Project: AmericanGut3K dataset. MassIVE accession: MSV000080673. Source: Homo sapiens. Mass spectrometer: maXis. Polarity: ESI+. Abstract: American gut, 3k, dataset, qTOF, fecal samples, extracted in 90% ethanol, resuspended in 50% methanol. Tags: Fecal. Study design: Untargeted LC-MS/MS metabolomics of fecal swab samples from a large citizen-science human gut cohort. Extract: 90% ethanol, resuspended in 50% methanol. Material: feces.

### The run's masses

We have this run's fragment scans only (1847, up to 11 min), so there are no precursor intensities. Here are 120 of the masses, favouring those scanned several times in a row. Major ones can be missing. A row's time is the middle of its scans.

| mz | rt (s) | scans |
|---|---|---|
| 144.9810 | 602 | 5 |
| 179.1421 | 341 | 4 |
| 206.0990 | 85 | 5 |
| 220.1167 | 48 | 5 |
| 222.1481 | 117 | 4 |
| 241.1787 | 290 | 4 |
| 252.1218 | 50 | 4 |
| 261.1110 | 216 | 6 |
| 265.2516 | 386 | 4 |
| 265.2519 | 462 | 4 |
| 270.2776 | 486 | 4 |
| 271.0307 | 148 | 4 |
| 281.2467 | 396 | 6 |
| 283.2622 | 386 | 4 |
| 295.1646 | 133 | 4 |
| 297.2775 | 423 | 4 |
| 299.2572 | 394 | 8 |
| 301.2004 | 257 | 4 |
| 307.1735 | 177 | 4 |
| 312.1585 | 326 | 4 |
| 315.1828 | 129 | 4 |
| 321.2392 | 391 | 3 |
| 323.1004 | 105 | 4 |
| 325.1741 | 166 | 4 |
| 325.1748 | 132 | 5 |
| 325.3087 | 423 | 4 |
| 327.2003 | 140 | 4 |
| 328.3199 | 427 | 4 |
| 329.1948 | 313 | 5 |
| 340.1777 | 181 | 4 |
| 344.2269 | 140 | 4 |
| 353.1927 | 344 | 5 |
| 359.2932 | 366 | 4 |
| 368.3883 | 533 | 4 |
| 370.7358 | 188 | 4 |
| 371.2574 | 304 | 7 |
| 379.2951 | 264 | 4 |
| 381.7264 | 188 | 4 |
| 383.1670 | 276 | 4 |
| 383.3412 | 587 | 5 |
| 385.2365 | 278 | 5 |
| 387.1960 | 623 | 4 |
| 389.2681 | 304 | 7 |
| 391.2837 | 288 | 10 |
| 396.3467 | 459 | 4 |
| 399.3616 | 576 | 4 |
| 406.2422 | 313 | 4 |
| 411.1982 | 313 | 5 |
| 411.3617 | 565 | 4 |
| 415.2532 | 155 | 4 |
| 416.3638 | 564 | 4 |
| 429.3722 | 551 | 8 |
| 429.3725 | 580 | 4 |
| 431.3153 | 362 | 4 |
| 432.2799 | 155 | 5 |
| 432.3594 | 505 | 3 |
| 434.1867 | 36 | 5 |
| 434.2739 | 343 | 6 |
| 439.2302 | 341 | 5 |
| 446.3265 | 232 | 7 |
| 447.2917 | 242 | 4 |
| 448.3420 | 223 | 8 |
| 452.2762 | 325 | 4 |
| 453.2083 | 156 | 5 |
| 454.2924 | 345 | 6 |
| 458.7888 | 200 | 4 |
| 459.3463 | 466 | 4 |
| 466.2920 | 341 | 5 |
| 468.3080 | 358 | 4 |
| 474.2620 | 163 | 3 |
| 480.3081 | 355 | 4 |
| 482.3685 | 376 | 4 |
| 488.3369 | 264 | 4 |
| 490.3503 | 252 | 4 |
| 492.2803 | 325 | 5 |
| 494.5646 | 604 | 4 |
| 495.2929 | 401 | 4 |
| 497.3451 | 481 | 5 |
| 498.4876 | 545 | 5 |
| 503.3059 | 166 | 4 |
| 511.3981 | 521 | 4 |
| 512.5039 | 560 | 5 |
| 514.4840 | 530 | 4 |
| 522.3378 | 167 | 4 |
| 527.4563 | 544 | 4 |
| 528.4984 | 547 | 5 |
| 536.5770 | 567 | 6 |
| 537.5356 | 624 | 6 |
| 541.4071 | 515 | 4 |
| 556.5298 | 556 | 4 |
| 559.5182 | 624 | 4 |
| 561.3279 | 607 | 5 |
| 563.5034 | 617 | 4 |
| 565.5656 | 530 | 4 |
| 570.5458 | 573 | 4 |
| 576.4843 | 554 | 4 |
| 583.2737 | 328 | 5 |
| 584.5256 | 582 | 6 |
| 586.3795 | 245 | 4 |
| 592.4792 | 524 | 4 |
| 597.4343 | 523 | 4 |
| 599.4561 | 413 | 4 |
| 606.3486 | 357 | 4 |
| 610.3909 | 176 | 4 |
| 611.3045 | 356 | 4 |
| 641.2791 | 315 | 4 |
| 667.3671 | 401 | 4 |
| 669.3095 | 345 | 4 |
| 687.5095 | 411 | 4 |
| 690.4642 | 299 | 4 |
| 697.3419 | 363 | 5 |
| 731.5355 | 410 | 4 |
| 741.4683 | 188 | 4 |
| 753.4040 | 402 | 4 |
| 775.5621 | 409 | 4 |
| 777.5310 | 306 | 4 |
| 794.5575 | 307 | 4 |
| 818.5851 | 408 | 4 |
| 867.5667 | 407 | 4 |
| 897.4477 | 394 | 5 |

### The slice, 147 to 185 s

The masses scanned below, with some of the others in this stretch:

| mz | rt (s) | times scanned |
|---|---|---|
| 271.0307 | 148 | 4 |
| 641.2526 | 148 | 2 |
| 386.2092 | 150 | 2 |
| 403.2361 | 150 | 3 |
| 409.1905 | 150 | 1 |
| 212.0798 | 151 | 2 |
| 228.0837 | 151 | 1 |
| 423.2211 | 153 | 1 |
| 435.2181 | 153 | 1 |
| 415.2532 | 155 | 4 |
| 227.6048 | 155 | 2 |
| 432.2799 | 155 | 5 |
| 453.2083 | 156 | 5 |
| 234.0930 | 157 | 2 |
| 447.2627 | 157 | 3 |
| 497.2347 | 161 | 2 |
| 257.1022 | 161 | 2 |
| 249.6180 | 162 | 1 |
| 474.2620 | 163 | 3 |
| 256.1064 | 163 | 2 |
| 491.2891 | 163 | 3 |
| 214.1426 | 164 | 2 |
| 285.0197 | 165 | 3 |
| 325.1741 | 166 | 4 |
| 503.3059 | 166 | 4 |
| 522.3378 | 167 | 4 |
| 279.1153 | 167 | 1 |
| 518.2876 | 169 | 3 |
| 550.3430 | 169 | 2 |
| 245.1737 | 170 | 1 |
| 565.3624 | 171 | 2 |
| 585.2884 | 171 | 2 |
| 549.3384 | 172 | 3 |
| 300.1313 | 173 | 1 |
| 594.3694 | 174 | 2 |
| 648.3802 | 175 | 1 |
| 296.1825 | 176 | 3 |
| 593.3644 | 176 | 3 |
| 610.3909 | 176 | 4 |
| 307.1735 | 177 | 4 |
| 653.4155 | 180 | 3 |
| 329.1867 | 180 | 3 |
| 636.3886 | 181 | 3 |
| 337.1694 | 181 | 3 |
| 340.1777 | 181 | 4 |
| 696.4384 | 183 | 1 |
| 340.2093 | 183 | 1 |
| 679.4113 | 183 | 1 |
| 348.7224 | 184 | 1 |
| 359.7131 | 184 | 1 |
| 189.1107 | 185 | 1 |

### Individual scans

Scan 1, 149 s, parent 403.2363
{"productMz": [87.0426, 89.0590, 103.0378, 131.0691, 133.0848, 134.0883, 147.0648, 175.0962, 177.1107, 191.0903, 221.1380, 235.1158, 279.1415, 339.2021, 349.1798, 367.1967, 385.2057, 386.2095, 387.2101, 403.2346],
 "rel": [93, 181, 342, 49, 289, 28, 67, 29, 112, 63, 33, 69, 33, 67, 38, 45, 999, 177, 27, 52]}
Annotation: Probably not a sample metabolite as such: magnesium adduct ion, MgC14H36N4O6Na+.

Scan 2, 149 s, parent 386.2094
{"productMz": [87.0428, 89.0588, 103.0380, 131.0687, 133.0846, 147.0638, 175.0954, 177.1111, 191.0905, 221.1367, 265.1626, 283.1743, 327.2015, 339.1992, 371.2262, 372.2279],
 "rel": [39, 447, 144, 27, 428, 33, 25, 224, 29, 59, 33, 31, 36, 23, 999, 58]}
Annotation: Probably not a sample metabolite as such: magnesium adduct ion, MgC13H34N2O9+. This scan alone may not settle the call.

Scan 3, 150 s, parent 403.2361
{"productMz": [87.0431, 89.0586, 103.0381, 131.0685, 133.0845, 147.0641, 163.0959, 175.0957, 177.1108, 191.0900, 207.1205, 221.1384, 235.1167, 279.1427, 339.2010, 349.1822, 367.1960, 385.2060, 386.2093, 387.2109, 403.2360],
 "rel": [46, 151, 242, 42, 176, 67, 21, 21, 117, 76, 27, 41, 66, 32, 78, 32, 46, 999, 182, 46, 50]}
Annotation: Probably not a sample metabolite as such: magnesium adduct ion, MgC14H36N4O6Na+.

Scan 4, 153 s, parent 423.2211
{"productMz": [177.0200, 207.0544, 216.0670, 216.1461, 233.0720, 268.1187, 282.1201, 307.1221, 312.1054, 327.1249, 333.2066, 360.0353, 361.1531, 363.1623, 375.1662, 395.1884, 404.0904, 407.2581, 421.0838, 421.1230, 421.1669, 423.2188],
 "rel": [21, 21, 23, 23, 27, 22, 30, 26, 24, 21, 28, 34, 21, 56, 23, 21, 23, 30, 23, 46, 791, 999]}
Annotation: Tentative composition C26H32ClN2O+. This scan alone may not settle the call.

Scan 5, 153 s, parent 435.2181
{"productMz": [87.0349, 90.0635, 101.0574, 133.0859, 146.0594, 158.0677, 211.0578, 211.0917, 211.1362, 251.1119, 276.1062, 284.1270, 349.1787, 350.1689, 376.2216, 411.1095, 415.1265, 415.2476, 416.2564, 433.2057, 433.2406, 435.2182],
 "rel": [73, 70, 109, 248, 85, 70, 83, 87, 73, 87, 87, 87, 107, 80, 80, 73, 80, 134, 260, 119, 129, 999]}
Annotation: Tentative composition C18H36NaO10+. This ion alone may not settle the call.

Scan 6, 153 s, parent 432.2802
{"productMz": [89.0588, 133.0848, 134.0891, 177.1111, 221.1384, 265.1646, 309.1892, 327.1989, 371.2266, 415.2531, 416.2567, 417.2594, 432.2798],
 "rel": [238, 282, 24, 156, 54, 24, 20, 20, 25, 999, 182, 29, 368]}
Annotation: [M+NH4]+ of C18H38O10, probably Nonaethylene glycol, OCCOCCOCCOCCOCCOCCOCCOCCOCCO. Class: Organooxygen compounds.
Annotated peaks: 89.0588 = C4H9O2+ from *CCOCCO | 133.0848 = C6H13O3+ from *CCOCCOCCO | 177.1111 = C8H17O4+ from *CCOCCOCCOCCO | 221.1384 = C10H21O5+ from *CCOCCOCCOCCOCCO | 415.2531 = C18H39O10+ loss of NH3 | 432.2798 = C18H42NO10+ (precursor)
Structure candidates for C18H38O10 [M+NH4]+, most likely first: Nonaethylene glycol, OCCOCCOCCOCCOCCOCCOCCOCCOCCO (87%) | other (13%)

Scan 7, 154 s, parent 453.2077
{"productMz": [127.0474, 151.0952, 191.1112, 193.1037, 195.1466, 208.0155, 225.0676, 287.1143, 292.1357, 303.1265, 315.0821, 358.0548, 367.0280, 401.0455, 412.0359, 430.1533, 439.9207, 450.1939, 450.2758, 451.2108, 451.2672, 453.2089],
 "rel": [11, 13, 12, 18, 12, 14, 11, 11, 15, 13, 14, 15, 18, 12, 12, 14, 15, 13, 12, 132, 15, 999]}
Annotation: Elutes with scan 6, and the two masses fit one molecule, C18H38O10, as [M+NH4]+ there and [M+K]+ here. Without that clue: Tentative composition C24H31F2O6+. This scan alone may not settle the call.

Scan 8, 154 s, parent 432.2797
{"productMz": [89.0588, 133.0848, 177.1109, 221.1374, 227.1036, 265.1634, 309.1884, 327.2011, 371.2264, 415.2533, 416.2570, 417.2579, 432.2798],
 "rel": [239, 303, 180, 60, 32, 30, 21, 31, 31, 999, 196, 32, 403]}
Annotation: [M+NH4]+ of C18H38O10, probably Nonaethylene glycol, OCCOCCOCCOCCOCCOCCOCCOCCOCCO. Class: Organooxygen compounds.
Annotated peaks: 89.0588 = C4H9O2+ from *CCOCCO | 133.0848 = C6H13O3+ from *CCOCCOCCO | 177.1109 = C8H17O4+ from *CCOCCOCCOCCO | 221.1374 = C10H21O5+ from *CCOCCOCCOCCOCCO | 415.2533 = C18H39O10+ loss of NH3 | 432.2798 = C18H42NO10+ (precursor)
Structure candidates for C18H38O10 [M+NH4]+, most likely first: Nonaethylene glycol, OCCOCCOCCOCCOCCOCCOCCOCCOCCO (87%) | other (13%)

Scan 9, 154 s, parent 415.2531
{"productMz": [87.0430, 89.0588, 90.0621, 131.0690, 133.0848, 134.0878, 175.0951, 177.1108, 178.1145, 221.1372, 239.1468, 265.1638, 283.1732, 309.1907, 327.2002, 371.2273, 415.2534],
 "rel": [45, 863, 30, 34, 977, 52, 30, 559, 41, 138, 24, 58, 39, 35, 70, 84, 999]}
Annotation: Comes out with scan 6, and the two masses fit one molecule, C18H38O10, as [M+NH4]+ there and [M+H]+ here. [M+H]+ of Nonaethylene glycol (C18H38O10); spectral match. OCCOCCOCCOCCOCCOCCOCCOCCOCCO. Compound class: Organic oxygen compounds / Organooxygen compounds.
Annotated peaks: 87.0430 = C4H7O2+ | 89.0588 = C4H9O2+ from *CCOCCO | 131.0690 = C6H11O3+ | 133.0848 = C6H13O3+ from *CCOCCOCCO | 175.0951 = C8H15O4+ | 177.1108 = C8H17O4+ from *CCOCCOCCOCCO | 221.1372 = C10H21O5+ from *CCOCCOCCOCCOCCO | 239.1468 = C10H23O6+ from *OCCOCCOCCOCCOCCO | 265.1638 = C12H25O6+ from *CCOCCOCCOCCOCCOCCO | 283.1732 = C12H27O7+ from *OCCOCCOCCOCCOCCOCCO | 309.1907 = C14H29O7+ from *CCOCCOCCOCCOCCOCCOCCO | 327.2002 = C14H31O8+ from *OCCOCCOCCOCCOCCOCCOCCO | 371.2273 = C16H35O9+ loss of C2H4O | 415.2534 = C18H39O10+ (precursor)

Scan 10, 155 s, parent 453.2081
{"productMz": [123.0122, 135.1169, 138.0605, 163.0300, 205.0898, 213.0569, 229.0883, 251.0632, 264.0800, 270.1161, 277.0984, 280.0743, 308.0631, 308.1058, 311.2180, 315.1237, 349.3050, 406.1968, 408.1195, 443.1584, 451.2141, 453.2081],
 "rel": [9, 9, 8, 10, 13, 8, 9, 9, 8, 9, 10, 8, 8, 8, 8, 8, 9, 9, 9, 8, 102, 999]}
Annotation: Comes out with scan 6, and the two masses fit one molecule, C18H38O10, as [M+NH4]+ there and [M+K]+ here. Without that clue: Tentative composition C24H31F2O6+. This scan alone may not settle the call.

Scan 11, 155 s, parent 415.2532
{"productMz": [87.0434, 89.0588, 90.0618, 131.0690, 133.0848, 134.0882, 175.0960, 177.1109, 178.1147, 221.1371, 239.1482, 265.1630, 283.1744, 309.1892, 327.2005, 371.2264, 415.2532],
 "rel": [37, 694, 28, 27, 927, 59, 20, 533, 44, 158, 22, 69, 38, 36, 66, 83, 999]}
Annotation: Appears at about the same time as scan 6, and together they fit one molecule, C18H38O10, as [M+NH4]+ there and [M+H]+ here. C18H38O10, seen as [M+H]+. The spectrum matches Nonaethylene glycol, OCCOCCOCCOCCOCCOCCOCCOCCOCCO (MSI level 2). (Organic oxygen compounds > Organooxygen compounds).
Annotated peaks: 87.0434 = C4H7O2+ | 89.0588 = C4H9O2+ from *CCOCCO | 131.0690 = C6H11O3+ | 133.0848 = C6H13O3+ from *CCOCCOCCO | 175.0960 = C8H15O4+ | 177.1109 = C8H17O4+ from *CCOCCOCCOCCO | 221.1371 = C10H21O5+ from *CCOCCOCCOCCOCCO | 239.1482 = C10H23O6+ from *OCCOCCOCCOCCOCCO | 265.1630 = C12H25O6+ from *CCOCCOCCOCCOCCOCCO | 283.1744 = C12H27O7+ from *OCCOCCOCCOCCOCCOCCO | 309.1892 = C14H29O7+ from *CCOCCOCCOCCOCCOCCOCCO | 327.2005 = C14H31O8+ from *OCCOCCOCCOCCOCCOCCOCCO | 371.2264 = C16H35O9+ loss of C2H4O | 415.2532 = C18H39O10+ (precursor)

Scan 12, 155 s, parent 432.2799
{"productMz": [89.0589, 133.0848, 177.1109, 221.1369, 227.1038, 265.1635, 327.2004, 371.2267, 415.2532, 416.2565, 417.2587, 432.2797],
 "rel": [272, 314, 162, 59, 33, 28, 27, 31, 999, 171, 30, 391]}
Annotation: [M+NH4]+ of C18H38O10, probably Nonaethylene glycol, OCCOCCOCCOCCOCCOCCOCCOCCOCCO. Class: Organooxygen compounds.
Annotated peaks: 89.0589 = C4H9O2+ from *CCOCCO | 133.0848 = C6H13O3+ from *CCOCCOCCO | 177.1109 = C8H17O4+ from *CCOCCOCCOCCO | 221.1369 = C10H21O5+ from *CCOCCOCCOCCOCCO | 415.2532 = C18H39O10+ loss of NH3 | 432.2797 = C18H42NO10+ (precursor)
Structure candidates for C18H38O10 [M+NH4]+, most likely first: Nonaethylene glycol, OCCOCCOCCOCCOCCOCCOCCOCCOCCO (87%) | other (13%)

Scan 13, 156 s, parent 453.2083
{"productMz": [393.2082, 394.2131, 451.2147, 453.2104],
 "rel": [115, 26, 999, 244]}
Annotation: Elutes with scan 6, and the two masses fit one molecule, C18H38O10, as [M+NH4]+ there and [M+K]+ here. So this ion is probably C18H38KO10+.

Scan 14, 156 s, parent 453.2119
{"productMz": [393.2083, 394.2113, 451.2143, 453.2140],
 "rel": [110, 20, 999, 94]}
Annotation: Comes out with scan 6, and the two masses fit one molecule, C18H38O10, as [M+NH4]+ there and [M+K]+ here. That would make the ion C18H38KO10+.

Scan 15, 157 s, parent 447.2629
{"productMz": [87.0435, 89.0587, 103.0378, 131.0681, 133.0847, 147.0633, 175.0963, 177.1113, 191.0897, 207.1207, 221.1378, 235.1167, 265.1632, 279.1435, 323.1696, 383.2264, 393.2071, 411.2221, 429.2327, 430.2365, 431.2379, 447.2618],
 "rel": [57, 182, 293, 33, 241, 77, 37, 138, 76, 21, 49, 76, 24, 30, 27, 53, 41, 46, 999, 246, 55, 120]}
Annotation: Fragments with one fitting formula: 103.0378 C4H7O3+, 89.0587 C4H9O2+, 87.0435 C4H7O2+. Formula: undetermined. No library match.

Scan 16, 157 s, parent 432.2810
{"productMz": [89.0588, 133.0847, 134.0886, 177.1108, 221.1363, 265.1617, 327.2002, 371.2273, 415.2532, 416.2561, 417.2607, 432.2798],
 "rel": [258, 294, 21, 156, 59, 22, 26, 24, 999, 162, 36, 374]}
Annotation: [M+NH4]+ of C18H38O10, probably Nonaethylene glycol, OCCOCCOCCOCCOCCOCCOCCOCCOCCO. Class: Organooxygen compounds.
Annotated peaks: 89.0588 = C4H9O2+ from *CCOCCO | 133.0847 = C6H13O3+ from *CCOCCOCCO | 177.1108 = C8H17O4+ from *CCOCCOCCOCCO | 221.1363 = C10H21O5+ from *CCOCCOCCOCCOCCO | 415.2532 = C18H39O10+ loss of NH3 | 432.2798 = C18H42NO10+ (precursor)
Structure candidates for C18H38O10 [M+NH4]+, most likely first: Nonaethylene glycol, OCCOCCOCCOCCOCCOCCOCCOCCOCCO (87%) | other (13%)

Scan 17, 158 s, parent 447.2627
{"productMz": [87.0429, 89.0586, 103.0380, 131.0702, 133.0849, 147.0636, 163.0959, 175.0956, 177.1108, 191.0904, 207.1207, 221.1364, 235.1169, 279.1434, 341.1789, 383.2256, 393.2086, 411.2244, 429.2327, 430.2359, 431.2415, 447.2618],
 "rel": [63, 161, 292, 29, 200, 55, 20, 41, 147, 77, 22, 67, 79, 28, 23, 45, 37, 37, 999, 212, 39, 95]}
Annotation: Fragments with one fitting formula: 103.0380 C4H7O3+, 89.0586 C4H9O2+, 87.0429 C4H7O2+. Formula: undetermined. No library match.

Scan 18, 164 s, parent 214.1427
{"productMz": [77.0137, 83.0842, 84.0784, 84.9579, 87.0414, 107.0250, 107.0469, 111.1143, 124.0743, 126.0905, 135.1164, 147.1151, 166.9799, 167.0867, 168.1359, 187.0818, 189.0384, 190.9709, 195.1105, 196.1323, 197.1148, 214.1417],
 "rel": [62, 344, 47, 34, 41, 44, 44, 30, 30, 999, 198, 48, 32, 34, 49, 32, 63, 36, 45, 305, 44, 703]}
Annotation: Likely formula C11H19NO3 ([M+H]+, ion C11H20NO3+).
Annotated peaks: 83.0842 = C6H11+ | 126.0905 = C7H12NO+ loss of C4H8O2 | 135.1164 = C10H15+ loss of CH5NO3 | 168.1359 = C10H18NO+ loss of CH2O2 | 196.1323 = C11H18NO2+ loss of H2O | 197.1148 = C11H17O3+ loss of NH3 | 214.1417 = C11H20NO3+ (precursor)

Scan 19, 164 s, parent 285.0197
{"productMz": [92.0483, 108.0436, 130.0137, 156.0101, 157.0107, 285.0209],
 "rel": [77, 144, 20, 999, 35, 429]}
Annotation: C10H9ClN4O2S, seen as [M+H]+; assigned to Sulfachloropyridazine, Nc1ccc(S(=O)(=O)Nc2ccc(Cl)nn2)cc1. Class: Benzene and substituted derivatives.
Annotated peaks: 92.0483 = C6H6N+ from *c1ccc(N)cc1 | 108.0436 = C6H6NO+ | 156.0101 = C6H6NO2S+ from *S(=O)(=O)c1ccc(N)cc1 | 285.0209 = C10H10ClN4O2S+ (precursor)
Structure candidates for C10H9ClN4O2S [M+H]+, most likely first: Sulfachloropyridazine, Nc1ccc(S(=O)(=O)Nc2ccc(Cl)nn2)cc1 (90%) | Sulfaclozine, Nc1ccc(S(=O)(=O)Nc2cncc(Cl)n2)cc1 (4%) | other (6%)

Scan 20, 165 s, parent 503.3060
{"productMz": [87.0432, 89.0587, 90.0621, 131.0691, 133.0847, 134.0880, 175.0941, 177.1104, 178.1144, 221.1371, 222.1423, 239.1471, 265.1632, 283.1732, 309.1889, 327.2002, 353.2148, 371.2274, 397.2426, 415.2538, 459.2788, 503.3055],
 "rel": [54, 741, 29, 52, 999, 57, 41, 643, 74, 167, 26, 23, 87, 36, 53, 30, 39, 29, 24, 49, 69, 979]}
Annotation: undecaethylene glycol, C22H46O12, [M+H]+, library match (level 2). SMILES C(CO)OCCOCCOCCOCCOCCOCCOCCOCCOCCOCCO. Class: Organic oxygen compounds > Organooxygen compounds.
Annotated peaks: 87.0432 = C4H7O2+ | 89.0587 = C4H9O2+ from *CCOCCO | 131.0691 = C6H11O3+ | 133.0847 = C6H13O3+ from *CCOCCOCCO | 175.0941 = C8H15O4+ | 177.1104 = C8H17O4+ from *CCOCCOCCOCCO | 221.1371 = C10H21O5+ from *CCOCCOCCOCCOCCO | 239.1471 = C10H23O6+ from *OCCOCCOCCOCCOCCO | 265.1632 = C12H25O6+ from *CCOCCOCCOCCOCCOCCO | 283.1732 = C12H27O7+ from *OCCOCCOCCOCCOCCOCCO | 327.2002 = C14H31O8+ from *OCCOCCOCCOCCOCCOCCOCCO | 503.3055 = C22H47O12+ (precursor)

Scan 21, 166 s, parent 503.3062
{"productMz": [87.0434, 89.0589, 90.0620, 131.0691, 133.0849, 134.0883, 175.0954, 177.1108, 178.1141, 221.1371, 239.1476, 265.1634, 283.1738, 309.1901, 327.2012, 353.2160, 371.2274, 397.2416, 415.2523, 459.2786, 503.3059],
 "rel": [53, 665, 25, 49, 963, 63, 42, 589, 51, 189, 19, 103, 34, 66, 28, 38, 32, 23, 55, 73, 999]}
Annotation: Level 2: undecaethylene glycol | C22H46O12 | [M+H]+ | OCCOCCOCCOCCOCCOCCOCCOCCOCCOCCOCCO. Class: Organic oxygen compounds / Organooxygen compounds.
Annotated peaks: 87.0434 = C4H7O2+ | 89.0589 = C4H9O2+ from *CCOCCO | 131.0691 = C6H11O3+ | 133.0849 = C6H13O3+ from *CCOCCOCCO | 175.0954 = C8H15O4+ | 177.1108 = C8H17O4+ from *CCOCCOCCOCCO | 221.1371 = C10H21O5+ from *CCOCCOCCOCCOCCO | 239.1476 = C10H23O6+ from *OCCOCCOCCOCCOCCO | 265.1634 = C12H25O6+ from *CCOCCOCCOCCOCCOCCO | 283.1738 = C12H27O7+ from *OCCOCCOCCOCCOCCOCCO | 327.2012 = C14H31O8+ from *OCCOCCOCCOCCOCCOCCOCCO | 503.3059 = C22H47O12+ (precursor)

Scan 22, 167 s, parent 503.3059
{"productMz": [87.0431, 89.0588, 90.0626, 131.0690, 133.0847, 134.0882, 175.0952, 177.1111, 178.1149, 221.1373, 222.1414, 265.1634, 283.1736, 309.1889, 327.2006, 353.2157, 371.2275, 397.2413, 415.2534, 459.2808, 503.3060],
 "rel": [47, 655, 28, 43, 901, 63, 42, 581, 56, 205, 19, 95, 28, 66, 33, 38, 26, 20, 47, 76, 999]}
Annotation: Level 2: undecaethylene glycol | C22H46O12 | [M+H]+ | OCCOCCOCCOCCOCCOCCOCCOCCOCCOCCOCCO. (Organooxygen compounds).
Annotated peaks: 87.0431 = C4H7O2+ | 89.0588 = C4H9O2+ from *CCOCCO | 131.0690 = C6H11O3+ | 133.0847 = C6H13O3+ from *CCOCCOCCO | 175.0952 = C8H15O4+ | 177.1111 = C8H17O4+ from *CCOCCOCCOCCO | 221.1373 = C10H21O5+ from *CCOCCOCCOCCOCCO | 265.1634 = C12H25O6+ from *CCOCCOCCOCCOCCOCCO | 283.1736 = C12H27O7+ from *OCCOCCOCCOCCOCCOCCO | 327.2006 = C14H31O8+ from *OCCOCCOCCOCCOCCOCCOCCO | 503.3060 = C22H47O12+ (precursor)

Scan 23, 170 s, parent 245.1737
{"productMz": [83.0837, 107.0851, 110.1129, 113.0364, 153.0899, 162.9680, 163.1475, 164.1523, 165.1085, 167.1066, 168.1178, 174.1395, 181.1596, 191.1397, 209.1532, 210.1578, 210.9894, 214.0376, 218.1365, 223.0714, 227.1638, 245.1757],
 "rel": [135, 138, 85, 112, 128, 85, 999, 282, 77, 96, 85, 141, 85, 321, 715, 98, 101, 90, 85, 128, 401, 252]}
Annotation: The ion is C13H25O4+.
Annotated peaks: 83.0837 = C6H11+ | 107.0851 = C8H11+ | 163.1475 = C12H19+ | 167.1066 = C10H15O2+ | 209.1532 = C13H21O2+ loss of 2 H2O | 227.1638 = C13H23O3+ loss of H2O | 245.1757 = C13H25O4+ (precursor)
Structure candidates for C13H24O4 [M+H]+, most likely first: SCB1, CC(C)CCCCC(O)C1C(=O)OCC1CO (6%) | Brassylic acid, O=C(O)CCCCCCCCCCCC(=O)O (5%) | other (89%)

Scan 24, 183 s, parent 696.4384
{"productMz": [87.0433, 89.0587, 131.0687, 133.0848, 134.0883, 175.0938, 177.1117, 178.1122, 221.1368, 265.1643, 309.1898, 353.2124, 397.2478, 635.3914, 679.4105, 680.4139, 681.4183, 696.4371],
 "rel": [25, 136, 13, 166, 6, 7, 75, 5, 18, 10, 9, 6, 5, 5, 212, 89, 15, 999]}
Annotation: [M+NH4]+ of C30H62O16, probably HO-PEG15-OH, OCCOCCOCCOCCOCCOCCOCCOCCOCCOCCOCCOCCOCCOCCOCCO. Class: Organooxygen compounds.
Annotated peaks: 87.0433 = C4H7O2+ | 89.0587 = C4H9O2+ from *CCOCCO | 131.0687 = C6H11O3+ | 133.0848 = C6H13O3+ from *CCOCCOCCO | 177.1117 = C8H17O4+ from *CCOCCOCCOCCO | 221.1368 = C10H21O5+ from *CCOCCOCCOCCOCCO | 265.1643 = C12H25O6+ from *CCOCCOCCOCCOCCOCCO | 309.1898 = C14H29O7+ from *CCOCCOCCOCCOCCOCCOCCO | 679.4105 = C30H63O16+ loss of NH3 | 696.4371 = C30H66NO16+ (precursor)
Structure candidates for C30H62O16 [M+NH4]+, most likely first: HO-PEG15-OH, OCCOCCOCCOCCOCCOCCOCCOCCOCCOCCOCCOCCOCCOCCOCCO (76%) | other (24%)

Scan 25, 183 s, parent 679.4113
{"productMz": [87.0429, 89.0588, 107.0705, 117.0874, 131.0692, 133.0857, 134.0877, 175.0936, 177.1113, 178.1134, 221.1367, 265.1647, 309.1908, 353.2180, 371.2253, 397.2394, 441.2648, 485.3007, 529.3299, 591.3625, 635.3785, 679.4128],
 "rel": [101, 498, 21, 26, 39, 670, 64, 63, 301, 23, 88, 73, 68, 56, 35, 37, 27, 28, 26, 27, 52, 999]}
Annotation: Elutes with scan 24, and the two masses fit one molecule, C30H62O16, as [M+NH4]+ there and [M+H]+ here. So this ion is probably C30H63O16+.
Annotated peaks: 87.0429 = C4H7O2+ | 89.0588 = C4H9O2+ | 131.0692 = C6H11O3+ | 133.0857 = C6H13O3+ | 177.1113 = C8H17O4+ | 221.1367 = C10H21O5+ | 265.1647 = C12H25O6+ | 309.1908 = C14H29O7+ | 679.4128 = C30H63O16+ (precursor)

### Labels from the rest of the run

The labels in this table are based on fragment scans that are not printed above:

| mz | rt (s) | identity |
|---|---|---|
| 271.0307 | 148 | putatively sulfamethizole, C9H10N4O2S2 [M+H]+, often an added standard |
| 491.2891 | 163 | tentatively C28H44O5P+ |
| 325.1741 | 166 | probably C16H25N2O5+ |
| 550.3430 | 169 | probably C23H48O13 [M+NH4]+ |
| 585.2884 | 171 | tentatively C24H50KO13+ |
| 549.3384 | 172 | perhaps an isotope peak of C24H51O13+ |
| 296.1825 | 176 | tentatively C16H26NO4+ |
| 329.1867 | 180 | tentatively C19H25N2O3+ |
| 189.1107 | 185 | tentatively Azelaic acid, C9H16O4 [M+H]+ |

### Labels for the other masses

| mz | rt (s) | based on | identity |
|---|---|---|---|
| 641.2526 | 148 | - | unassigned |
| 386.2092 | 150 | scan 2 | probably a magnesium adduct ion |
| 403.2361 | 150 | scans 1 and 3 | probably a magnesium adduct ion |
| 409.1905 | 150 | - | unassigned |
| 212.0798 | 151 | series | likely a PEG-type polymer or detergent, in a series 44.026 Da apart in neutral mass |
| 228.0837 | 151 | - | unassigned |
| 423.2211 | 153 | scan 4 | tentatively C26H32ClN2O+ |
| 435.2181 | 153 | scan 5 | tentatively C18H36NaO10+ |
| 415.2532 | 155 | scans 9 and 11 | putatively Nonaethylene glycol, C18H38O10 [M+H]+, usually a lab contaminant |
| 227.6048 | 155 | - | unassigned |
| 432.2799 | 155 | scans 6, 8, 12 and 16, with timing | probably [M+NH4]+ of the molecule that gives 415.2532 (putatively Nonaethylene glycol), usually a lab contaminant |
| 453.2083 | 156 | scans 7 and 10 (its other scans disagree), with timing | tentatively C24H31F2O6+, though it may just be [M+K]+ of the molecule that gives 415.2532 (putatively Nonaethylene glycol), usually a lab contaminant |
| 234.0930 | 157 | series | likely a PEG-type polymer or detergent, in a series 44.026 Da apart in neutral mass |
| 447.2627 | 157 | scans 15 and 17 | unassigned |
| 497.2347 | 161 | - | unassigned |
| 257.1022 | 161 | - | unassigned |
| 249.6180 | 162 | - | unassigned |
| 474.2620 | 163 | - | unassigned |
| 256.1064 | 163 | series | likely a PEG-type polymer or detergent, in a series 44.026 Da apart in neutral mass |
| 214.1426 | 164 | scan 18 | probably C11H19NO3 [M+H]+ |
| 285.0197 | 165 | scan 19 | Sulfachloropyridazine, C10H9ClN4O2S [M+H]+, often an added standard |
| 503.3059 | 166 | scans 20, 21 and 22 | putatively undecaethylene glycol, C22H46O12 [M+H]+, usually a lab contaminant |
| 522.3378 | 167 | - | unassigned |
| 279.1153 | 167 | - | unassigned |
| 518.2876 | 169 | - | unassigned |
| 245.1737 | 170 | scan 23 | C13H25O4+ |
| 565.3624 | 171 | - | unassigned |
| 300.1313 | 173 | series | likely a PEG-type polymer or detergent, in a series 44.026 Da apart in neutral mass |
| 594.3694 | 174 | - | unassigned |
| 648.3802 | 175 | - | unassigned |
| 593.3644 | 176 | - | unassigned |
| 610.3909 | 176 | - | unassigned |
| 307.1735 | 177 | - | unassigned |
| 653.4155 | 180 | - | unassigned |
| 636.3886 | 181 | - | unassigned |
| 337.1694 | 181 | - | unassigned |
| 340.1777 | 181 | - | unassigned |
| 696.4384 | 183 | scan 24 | likely HO-PEG15-OH, C30H62O16 [M+NH4]+, usually a lab contaminant |
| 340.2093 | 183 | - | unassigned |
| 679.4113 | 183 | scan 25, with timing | probably [M+H]+ of the molecule that gives 696.4384 (likely HO-PEG15-OH), usually a lab contaminant |
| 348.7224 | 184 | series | likely a PEG-type polymer or detergent, in a series 44.026 Da apart in neutral mass |
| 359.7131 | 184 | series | likely a PEG-type polymer or detergent, in a series 44.026 Da apart in neutral mass |

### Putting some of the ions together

- At 155 s, 2 masses probably come from one molecule, putatively Nonaethylene glycol (C18H38O10), usually a lab contaminant: 415.2532 [M+H]+ and 432.2799 [M+NH4]+.
- At 183 s, 2 masses probably come from one molecule, likely HO-PEG15-OH (C30H62O16), usually a lab contaminant: 696.4384 [M+NH4]+ and 679.4113 [M+H]+.